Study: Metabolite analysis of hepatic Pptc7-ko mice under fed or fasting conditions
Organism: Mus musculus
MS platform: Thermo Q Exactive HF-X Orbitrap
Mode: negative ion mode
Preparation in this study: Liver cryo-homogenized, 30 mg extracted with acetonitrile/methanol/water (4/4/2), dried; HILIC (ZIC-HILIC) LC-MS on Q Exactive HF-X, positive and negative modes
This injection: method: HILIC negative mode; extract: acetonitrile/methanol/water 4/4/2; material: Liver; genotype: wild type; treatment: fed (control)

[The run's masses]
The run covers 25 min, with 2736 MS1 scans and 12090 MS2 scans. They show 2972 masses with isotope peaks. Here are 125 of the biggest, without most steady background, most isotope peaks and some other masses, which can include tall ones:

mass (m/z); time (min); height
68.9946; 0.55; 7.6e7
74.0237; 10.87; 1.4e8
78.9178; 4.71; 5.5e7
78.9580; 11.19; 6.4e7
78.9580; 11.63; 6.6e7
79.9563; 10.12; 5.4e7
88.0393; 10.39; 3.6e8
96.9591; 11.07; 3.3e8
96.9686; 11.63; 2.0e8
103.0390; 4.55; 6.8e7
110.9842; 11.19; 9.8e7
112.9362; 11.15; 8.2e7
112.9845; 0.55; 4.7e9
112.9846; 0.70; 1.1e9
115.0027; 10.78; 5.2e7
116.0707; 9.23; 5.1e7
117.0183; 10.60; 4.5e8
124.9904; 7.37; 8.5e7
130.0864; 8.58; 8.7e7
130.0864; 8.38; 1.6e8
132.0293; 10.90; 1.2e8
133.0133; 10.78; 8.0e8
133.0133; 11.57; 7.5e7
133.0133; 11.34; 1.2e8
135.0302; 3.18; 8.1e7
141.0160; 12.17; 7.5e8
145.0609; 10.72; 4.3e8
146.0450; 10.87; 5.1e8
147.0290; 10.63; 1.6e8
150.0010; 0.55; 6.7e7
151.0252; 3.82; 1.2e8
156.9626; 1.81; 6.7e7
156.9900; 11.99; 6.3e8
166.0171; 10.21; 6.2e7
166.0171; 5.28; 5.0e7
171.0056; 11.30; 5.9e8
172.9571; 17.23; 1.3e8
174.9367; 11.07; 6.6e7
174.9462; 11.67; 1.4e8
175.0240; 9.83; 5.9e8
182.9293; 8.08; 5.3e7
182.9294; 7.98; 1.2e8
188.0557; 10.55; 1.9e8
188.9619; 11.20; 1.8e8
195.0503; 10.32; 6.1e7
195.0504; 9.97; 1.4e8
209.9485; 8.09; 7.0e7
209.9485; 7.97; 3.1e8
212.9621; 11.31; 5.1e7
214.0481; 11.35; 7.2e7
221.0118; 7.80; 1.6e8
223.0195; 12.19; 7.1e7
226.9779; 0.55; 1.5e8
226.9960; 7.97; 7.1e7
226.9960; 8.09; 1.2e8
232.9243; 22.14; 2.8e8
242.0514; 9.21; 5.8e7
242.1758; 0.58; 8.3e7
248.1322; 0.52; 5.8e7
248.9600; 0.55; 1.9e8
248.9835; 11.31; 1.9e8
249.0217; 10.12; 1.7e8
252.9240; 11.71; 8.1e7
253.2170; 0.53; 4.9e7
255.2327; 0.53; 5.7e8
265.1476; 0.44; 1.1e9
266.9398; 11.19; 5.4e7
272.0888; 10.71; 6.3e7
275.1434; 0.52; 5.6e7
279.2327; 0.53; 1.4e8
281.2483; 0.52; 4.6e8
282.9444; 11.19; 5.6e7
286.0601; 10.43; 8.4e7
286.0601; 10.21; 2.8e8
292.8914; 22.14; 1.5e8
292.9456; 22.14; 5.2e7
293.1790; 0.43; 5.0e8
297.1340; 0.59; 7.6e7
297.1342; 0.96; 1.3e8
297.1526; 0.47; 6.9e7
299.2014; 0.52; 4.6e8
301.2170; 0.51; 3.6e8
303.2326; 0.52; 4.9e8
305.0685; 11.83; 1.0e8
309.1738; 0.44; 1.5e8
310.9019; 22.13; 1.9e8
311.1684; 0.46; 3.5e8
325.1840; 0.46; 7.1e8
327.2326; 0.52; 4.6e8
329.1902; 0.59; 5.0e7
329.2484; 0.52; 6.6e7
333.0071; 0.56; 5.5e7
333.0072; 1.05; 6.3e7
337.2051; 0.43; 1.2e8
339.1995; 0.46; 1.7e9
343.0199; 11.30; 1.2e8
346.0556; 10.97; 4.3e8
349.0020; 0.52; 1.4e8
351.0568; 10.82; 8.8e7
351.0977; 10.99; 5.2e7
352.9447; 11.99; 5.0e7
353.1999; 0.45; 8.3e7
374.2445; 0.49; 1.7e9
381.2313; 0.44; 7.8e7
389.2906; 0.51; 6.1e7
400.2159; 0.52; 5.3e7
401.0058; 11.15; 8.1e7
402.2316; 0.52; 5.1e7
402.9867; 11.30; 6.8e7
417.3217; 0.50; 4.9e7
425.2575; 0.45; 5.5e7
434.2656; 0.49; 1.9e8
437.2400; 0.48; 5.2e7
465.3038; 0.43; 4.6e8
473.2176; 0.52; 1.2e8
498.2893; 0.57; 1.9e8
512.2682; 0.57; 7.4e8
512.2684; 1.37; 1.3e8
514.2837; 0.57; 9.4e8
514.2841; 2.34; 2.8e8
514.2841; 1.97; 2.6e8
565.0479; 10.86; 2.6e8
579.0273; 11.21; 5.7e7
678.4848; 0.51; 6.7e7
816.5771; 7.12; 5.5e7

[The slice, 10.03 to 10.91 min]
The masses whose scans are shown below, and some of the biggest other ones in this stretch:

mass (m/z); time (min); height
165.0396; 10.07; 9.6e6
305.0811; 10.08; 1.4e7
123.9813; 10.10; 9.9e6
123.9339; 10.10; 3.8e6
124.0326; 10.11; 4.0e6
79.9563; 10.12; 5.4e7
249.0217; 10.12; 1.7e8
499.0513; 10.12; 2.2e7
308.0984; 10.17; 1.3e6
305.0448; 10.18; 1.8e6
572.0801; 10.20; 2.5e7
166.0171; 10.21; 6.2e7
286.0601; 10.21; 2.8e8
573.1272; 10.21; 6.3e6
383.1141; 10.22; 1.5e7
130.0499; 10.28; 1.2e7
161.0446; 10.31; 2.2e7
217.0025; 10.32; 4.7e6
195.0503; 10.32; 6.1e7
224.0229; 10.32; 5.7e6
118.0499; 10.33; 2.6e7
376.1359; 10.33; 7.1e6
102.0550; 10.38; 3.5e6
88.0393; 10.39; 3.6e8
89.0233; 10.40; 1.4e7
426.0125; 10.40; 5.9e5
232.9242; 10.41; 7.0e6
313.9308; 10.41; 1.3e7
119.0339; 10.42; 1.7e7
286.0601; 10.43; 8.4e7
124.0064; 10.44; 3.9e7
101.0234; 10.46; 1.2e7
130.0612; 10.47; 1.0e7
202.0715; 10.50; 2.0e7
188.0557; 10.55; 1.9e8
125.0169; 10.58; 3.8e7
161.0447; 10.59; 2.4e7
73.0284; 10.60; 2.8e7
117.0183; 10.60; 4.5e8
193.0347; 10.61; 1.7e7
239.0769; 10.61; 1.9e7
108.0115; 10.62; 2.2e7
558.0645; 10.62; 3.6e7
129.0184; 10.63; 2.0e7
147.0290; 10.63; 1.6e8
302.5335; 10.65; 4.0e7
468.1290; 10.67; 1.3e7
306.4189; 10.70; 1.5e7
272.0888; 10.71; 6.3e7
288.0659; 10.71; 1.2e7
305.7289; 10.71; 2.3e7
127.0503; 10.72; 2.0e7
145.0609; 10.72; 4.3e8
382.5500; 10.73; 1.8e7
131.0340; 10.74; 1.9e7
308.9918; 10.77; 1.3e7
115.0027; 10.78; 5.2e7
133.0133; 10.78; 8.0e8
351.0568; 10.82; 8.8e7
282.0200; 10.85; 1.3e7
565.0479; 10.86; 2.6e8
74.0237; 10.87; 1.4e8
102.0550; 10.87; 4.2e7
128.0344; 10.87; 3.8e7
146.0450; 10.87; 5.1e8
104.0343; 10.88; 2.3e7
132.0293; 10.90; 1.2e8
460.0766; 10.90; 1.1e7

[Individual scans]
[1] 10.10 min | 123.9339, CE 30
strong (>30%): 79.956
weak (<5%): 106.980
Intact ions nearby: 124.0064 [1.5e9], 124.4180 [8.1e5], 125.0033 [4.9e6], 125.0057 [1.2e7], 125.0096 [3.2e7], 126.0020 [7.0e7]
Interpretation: Likely inorganic or metal-containing ion. The spectrum may be mixed.

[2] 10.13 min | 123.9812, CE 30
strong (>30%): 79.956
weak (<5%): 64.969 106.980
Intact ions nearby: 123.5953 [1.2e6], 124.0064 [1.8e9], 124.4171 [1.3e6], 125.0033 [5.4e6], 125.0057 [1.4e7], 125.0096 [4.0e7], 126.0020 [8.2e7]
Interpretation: Likely inorganic or metal-containing ion. The spectrum may be mixed.

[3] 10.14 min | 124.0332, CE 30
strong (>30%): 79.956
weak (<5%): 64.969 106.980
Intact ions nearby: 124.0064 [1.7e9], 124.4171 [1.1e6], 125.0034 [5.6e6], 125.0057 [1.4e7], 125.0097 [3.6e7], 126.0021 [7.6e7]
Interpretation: Likely inorganic or metal-containing ion. The spectrum may be mixed.

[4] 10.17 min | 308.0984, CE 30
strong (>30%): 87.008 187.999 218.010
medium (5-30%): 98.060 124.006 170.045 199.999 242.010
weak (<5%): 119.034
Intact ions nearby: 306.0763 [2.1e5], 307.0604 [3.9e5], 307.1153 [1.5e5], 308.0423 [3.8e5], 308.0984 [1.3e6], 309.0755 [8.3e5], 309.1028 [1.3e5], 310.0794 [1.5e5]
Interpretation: Tentatively Aceneuramic acid, CC(=O)NC(C(O)CC(=O)C(=O)O)C(O)C(O)C(O)CO or a related isomer (C11H19NO9, [M-H]-). Class: Organooxygen compounds.
Assigned peaks: 87.008 = C3H3O3-; 98.060 = C5H8NO-; 170.045 = C7H8NO4-

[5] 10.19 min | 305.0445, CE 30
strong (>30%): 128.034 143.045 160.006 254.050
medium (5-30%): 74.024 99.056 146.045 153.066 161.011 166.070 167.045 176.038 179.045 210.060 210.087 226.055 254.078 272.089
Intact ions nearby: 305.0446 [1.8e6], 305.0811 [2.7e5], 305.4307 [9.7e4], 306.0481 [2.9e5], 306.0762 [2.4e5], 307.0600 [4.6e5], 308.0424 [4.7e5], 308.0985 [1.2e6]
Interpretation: Likely formula C10H14N2O7S ([M-H]-, ion C10H13N2O7S-).
Possible structures for C10H14N2O7S [M-H]- (probability): N-(4-oxoglutaryl)-cysteinylglycine, O=C(O)CNC(=O)C(CS)NC(=O)CCC(=O)C(=O)O, p=18%; not listed, p=82%
Assigned peaks: 74.024 = C2H4NO2-; 99.056 = C4H7N2O-; 128.034 = C5H6NO3-; 143.045 = C5H7N2O3-; 146.045 = C5H8NO4-; 153.066 = C7H9N2O2-; 160.006 = C5H6NO3S-; 167.045 = C7H7N2O3-; 176.038 = C6H10NO3S-; 179.045 = C8H7N2O3-

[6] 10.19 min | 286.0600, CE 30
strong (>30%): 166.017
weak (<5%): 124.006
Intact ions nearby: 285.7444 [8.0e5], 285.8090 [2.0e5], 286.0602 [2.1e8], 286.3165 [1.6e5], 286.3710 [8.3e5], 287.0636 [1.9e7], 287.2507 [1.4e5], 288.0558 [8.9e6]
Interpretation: Likely formula C8H17NO8S ([M-H]-, ion C8H16NO8S-).
Possible structures for C8H17NO8S [M-H]- (probability): O=S(=O)(O)CCNC1OC(CO)C(O)C(O)C1O, p=11%; O=CC(NCCS(=O)(=O)O)C(O)C(O)C(O)CO (in silico), p=6%; O=C(CNCCS(=O)(=O)O)C(O)C(O)C(O)CO, p=4%; not listed, p=79%
Assigned peaks: 166.017 = C4H8NO4S-

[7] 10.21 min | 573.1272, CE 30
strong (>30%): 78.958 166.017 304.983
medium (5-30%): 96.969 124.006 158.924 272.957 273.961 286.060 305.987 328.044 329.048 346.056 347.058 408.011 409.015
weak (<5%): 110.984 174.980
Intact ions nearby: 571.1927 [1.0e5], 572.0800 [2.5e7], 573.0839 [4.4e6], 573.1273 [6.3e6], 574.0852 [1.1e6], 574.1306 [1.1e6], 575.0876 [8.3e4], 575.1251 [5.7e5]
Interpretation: Elutes with scan 6, and the two masses fit one molecule, C8H17NO8S, as [M-H]- there and [2M-H]- here. That would make the ion C16H33N2O16S2-.
Assigned peaks: 124.006 = C2H6NO3S-; 166.017 = C4H8NO4S-; 286.060 = C11H14N2O5S-•; 346.056 = C13H16NO8S-

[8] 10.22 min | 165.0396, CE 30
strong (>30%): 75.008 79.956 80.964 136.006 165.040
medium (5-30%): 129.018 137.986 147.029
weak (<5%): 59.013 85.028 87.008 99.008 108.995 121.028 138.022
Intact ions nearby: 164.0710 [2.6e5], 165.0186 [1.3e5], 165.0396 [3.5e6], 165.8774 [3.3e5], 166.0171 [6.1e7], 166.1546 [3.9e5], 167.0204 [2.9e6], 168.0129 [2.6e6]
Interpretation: Best ion formula, uncertain: C5H9O6-. Some main peaks are unassigned, so the spectrum may be mixed.

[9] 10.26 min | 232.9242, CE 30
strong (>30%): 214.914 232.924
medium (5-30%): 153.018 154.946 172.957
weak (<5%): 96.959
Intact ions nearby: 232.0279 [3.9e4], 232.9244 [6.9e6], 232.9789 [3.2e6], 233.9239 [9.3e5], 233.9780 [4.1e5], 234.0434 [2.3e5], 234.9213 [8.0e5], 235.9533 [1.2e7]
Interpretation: Likely inorganic or metal-containing ion.

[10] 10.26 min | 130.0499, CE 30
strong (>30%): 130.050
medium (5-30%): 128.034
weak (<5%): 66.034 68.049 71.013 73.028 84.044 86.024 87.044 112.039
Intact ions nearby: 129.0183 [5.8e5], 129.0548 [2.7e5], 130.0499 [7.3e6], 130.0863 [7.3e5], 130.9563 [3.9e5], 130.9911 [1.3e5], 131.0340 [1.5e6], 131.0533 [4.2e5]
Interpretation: Composition C5H8NO3-; not identified further.

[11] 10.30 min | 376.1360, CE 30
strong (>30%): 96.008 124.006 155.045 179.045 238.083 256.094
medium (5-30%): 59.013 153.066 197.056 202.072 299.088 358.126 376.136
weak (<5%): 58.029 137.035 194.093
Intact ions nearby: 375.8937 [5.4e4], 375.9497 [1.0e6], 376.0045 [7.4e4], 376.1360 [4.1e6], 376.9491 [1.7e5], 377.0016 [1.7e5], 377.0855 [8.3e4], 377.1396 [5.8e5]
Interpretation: Likely formula C13H21N3O7 ([M+HCOO]-, ion C14H22N3O9-). Another ion of the same compound would help confirm this.
Assigned peaks: 59.013 = C2H3O2-; 96.008 = C4H2NO2-; 153.066 = C7H9N2O2-; 155.045 = C6H7N2O3-; 179.045 = C8H7N2O3-; 197.056 = C8H9N2O4-; 202.072 = C8H12NO5-; 256.094 = C12H16O6-•; 376.136 = C14H22N3O9- (precursor)

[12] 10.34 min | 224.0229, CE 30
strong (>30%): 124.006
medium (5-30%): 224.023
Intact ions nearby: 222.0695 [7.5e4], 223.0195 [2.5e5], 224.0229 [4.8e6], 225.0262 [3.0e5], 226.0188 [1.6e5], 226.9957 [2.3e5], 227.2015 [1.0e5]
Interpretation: Best ion formula, uncertain: C6H10NO6S-.
Assigned peaks: 124.006 = C2H6NO3S-; 224.023 = C6H10NO6S- (precursor)

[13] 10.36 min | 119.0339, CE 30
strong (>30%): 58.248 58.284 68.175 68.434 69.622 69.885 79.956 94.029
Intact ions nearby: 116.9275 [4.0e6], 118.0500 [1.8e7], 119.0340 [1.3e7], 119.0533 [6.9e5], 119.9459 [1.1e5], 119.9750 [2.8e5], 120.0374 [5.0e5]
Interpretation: Best ion formula, uncertain: C4H7O4-. This scan alone may not settle the call. Some main peaks are unassigned, so the spectrum may be mixed.

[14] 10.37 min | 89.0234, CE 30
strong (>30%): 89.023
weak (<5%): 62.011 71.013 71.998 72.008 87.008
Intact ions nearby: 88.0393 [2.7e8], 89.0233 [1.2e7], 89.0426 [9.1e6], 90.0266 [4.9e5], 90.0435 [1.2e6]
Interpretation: Mass differences fit H2O to 71.013, HCN to 62.011. Formula: undetermined. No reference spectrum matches.

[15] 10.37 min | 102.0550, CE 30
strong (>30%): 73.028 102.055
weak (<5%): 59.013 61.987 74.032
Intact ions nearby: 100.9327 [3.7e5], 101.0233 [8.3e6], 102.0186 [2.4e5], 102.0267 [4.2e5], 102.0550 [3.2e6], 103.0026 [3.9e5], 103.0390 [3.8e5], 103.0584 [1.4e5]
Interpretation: Likely formula C4H9NO2 ([M-H]-, ion C4H8NO2-).
Possible structures for C4H9NO2 [M-H]- (probability): 3-aminoisobutanoic acid, CC(CN)C(=O)O, p=14%; not listed, p=86%
Assigned peaks: 59.013 = C2H3O2- (C2H5N lost); 73.028 = C3H5O2- (CH3N lost); 102.055 = C4H8NO2- (precursor)

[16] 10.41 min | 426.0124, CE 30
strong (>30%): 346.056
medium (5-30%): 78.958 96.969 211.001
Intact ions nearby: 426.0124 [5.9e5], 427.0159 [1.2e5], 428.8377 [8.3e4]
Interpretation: Composition C10H13N5O10PS-; not identified further.

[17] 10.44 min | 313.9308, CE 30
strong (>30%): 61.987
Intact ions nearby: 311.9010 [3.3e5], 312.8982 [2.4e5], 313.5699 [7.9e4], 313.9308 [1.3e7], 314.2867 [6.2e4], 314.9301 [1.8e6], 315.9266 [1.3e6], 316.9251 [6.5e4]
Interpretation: Likely inorganic or metal-containing ion. This scan alone may not settle the call.

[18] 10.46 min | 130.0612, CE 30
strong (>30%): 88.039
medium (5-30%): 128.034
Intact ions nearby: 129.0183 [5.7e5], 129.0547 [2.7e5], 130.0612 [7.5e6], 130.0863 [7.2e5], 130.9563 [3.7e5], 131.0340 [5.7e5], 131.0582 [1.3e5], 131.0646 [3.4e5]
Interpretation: Likely formula C4H9N3O2 ([M-H]-, ion C4H8N3O2-). This scan alone may not settle the call.
Possible structures for C4H9N3O2 [M-H]- (probability): Creatine, CN(CC(=O)O)C(=N)N, p=10%; not listed, p=90%
Assigned peaks: 88.039 = C3H6NO2- (CH2N2 lost)

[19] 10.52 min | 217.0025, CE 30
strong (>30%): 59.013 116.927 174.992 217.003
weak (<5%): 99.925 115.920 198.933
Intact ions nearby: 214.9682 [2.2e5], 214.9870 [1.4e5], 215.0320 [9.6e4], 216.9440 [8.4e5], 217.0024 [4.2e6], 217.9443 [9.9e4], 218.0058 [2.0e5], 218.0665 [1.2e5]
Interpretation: Mass differences fit C2H2O to 174.992. Formula: undetermined. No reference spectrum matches.

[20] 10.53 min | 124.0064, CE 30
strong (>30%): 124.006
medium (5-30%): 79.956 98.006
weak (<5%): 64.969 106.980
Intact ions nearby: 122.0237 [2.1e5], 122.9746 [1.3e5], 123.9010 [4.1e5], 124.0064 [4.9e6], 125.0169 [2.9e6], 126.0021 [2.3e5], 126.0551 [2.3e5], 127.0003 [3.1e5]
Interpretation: Best ion formula, uncertain: C2H6NO3S-. May be an in-source fragment.

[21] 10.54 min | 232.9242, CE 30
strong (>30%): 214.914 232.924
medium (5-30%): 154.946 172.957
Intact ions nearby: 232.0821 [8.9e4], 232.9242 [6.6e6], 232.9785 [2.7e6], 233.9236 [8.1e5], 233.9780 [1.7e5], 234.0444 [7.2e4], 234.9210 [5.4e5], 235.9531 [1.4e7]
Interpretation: Likely inorganic or metal-containing ion.

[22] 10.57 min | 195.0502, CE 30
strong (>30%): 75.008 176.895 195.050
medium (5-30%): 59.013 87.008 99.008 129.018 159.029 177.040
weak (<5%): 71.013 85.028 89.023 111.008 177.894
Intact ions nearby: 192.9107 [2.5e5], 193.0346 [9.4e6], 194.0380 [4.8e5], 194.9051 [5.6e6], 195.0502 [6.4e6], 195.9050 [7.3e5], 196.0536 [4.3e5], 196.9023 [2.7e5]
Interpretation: [M-H]- of C6H12O7; probably Gluconic acid, O=C(O)C(O)C(O)C(O)C(O)CO or a near isomer. Class: Organooxygen compounds.
Assigned peaks: 59.013 = C2H3O2-; 71.013 = C3H3O2-; 75.008 = C2H3O3-; 85.028 = C4H5O2-; 87.008 = C3H3O3-; 89.023 = C3H5O3-; 99.008 = C4H3O3-; 111.008 = C5H3O3-; 129.018 = C5H5O4-; 159.029 = C6H7O5- (2 H2O lost); 177.040 = C6H9O6- (H2O lost); 195.050 = C6H11O7- (precursor)

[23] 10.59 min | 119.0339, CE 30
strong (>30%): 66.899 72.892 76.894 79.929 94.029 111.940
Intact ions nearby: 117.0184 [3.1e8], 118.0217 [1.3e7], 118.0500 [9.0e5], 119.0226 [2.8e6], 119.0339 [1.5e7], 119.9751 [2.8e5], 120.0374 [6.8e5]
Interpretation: Best ion formula, uncertain: C4H7O4-. This scan alone may not settle the call. Some main peaks are unassigned, so the spectrum may be mixed.

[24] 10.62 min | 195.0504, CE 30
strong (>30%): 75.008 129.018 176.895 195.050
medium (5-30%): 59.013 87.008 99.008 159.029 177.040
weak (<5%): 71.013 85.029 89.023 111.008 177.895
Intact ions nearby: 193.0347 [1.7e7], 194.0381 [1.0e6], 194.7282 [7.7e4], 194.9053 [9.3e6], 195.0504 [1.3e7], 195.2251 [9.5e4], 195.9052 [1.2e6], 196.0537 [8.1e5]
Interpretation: [M-H]- of C6H12O7; probably Gluconic acid, O=C(O)C(O)C(O)C(O)C(O)CO or a near isomer.
Assigned peaks: 59.013 = C2H3O2-; 71.013 = C3H3O2-; 75.008 = C2H3O3-; 85.029 = C4H5O2-; 87.008 = C3H3O3-; 89.023 = C3H5O3-; 99.008 = C4H3O3-; 129.018 = C5H5O4-; 159.029 = C6H7O5- (2 H2O lost); 177.040 = C6H9O6- (H2O lost); 195.050 = C6H11O7- (precursor)

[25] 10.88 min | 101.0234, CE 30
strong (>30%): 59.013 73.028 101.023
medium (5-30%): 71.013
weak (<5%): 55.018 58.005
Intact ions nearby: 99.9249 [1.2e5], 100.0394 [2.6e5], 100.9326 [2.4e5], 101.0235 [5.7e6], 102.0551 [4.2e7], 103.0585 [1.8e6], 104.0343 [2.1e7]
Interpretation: Composition C4H5O3-; not identified further.
Assigned peaks: 55.018 = C3H3O- (CH2O2 lost); 59.013 = C2H3O2- (C2H2O lost); 71.013 = C3H3O2- (CH2O lost); 73.028 = C3H5O2- (CO lost); 101.023 = C4H5O3- (precursor)

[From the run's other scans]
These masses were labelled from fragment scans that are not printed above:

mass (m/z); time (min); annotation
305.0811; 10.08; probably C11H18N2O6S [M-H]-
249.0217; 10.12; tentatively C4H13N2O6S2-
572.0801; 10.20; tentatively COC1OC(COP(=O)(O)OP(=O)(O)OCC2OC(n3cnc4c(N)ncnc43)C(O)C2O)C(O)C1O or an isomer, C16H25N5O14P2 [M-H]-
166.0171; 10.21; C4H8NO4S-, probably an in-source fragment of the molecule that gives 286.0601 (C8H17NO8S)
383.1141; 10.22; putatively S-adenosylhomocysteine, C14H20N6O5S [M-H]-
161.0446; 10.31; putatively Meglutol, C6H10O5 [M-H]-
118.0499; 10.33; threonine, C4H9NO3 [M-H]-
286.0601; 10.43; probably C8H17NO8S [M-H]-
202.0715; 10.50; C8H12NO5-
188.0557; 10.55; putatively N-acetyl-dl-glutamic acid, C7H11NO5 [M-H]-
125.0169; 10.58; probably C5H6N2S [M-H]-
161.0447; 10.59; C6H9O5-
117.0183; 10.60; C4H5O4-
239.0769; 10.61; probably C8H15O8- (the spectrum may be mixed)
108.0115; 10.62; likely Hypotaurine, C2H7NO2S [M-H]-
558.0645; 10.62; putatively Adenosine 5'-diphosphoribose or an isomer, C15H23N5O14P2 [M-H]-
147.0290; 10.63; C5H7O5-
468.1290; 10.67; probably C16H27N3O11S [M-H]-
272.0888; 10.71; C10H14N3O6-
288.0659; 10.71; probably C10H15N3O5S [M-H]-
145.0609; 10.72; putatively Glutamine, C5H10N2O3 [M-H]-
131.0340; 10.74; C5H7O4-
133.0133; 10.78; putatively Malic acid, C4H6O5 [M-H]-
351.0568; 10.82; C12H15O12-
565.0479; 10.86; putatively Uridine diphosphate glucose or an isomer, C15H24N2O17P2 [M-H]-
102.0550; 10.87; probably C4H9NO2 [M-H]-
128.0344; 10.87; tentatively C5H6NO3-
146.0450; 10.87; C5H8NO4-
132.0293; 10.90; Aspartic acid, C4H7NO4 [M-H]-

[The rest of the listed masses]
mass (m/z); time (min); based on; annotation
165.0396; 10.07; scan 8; tentatively C5H9O6- (the spectrum may be mixed)
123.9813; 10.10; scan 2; probably an inorganic or metal-containing ion
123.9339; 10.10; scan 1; probably an inorganic or metal-containing ion
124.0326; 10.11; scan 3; probably an inorganic or metal-containing ion
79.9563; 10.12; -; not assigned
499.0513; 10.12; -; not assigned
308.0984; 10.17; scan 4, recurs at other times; tentatively Aceneuramic acid or an isomer, C11H19NO9 [M-H]- (perhaps background, or a peak's tail)
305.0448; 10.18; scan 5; probably C10H14N2O7S [M-H]-
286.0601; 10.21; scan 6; probably C8H17NO8S [M-H]-
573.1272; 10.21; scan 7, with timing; probably [2M-H]- of the molecule that gives 286.0601 (C8H17NO8S)
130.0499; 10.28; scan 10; probably C5H8NO3-
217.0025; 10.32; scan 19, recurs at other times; not assigned (perhaps background, or a peak's tail)
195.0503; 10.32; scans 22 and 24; likely Gluconic acid or an isomer, C6H12O7 [M-H]-
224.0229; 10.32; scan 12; tentatively C6H10NO6S-
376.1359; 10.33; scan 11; probably C13H21N3O7 [M+HCOO]-
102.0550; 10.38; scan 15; probably C4H9NO2 [M-H]-
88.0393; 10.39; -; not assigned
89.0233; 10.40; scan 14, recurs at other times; not assigned (perhaps background, or a peak's tail)
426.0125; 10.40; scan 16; probably C10H13N5O10PS-
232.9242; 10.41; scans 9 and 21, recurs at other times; probably an inorganic or metal-containing ion (perhaps background, or a peak's tail)
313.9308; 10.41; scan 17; probably an inorganic or metal-containing ion
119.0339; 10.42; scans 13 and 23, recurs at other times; tentatively C4H7O4- (the spectrum may be mixed) (perhaps background, or a peak's tail)
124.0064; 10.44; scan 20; tentatively C2H6NO3S-
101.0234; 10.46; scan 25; C4H5O3-
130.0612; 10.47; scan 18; probably C4H9N3O2 [M-H]-
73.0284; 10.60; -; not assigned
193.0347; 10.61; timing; probably [M+HCOO]- of the molecule that gives 147.0290 (C5H8O5)
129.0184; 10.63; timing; probably [M-H-H2O]- of the molecule that gives 147.0290 (C5H8O5)
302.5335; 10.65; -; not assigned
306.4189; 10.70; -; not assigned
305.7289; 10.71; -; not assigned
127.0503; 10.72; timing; probably [M-H-H2O]- of the molecule that gives 145.0609 (putatively Glutamine)
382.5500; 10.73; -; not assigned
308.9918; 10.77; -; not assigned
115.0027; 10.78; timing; probably [M-H-H2O]- of the molecule that gives 133.0133 (putatively Malic acid)
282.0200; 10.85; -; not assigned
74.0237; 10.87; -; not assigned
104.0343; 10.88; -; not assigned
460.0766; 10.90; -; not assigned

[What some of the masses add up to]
- At 10.21 min, 3 masses probably come from one molecule, C8H17NO8S: 286.0601 [M-H]-, 573.1272 [2M-H]- and 166.0171 fragment.
- At 10.63 min, 3 masses probably come from one molecule, C5H8O5: 147.0290 [M-H]-, 193.0347 [M+HCOO]- and 129.0184 [M-H-H2O]-.
- At 10.72 min, 2 masses probably come from one molecule, putatively Glutamine (C5H10N2O3): 145.0609 [M-H]- and 127.0503 [M-H-H2O]-.
- At 10.78 min, 2 masses probably come from one molecule, putatively Malic acid (C4H6O5): 133.0133 [M-H]- and 115.0027 [M-H-H2O]-.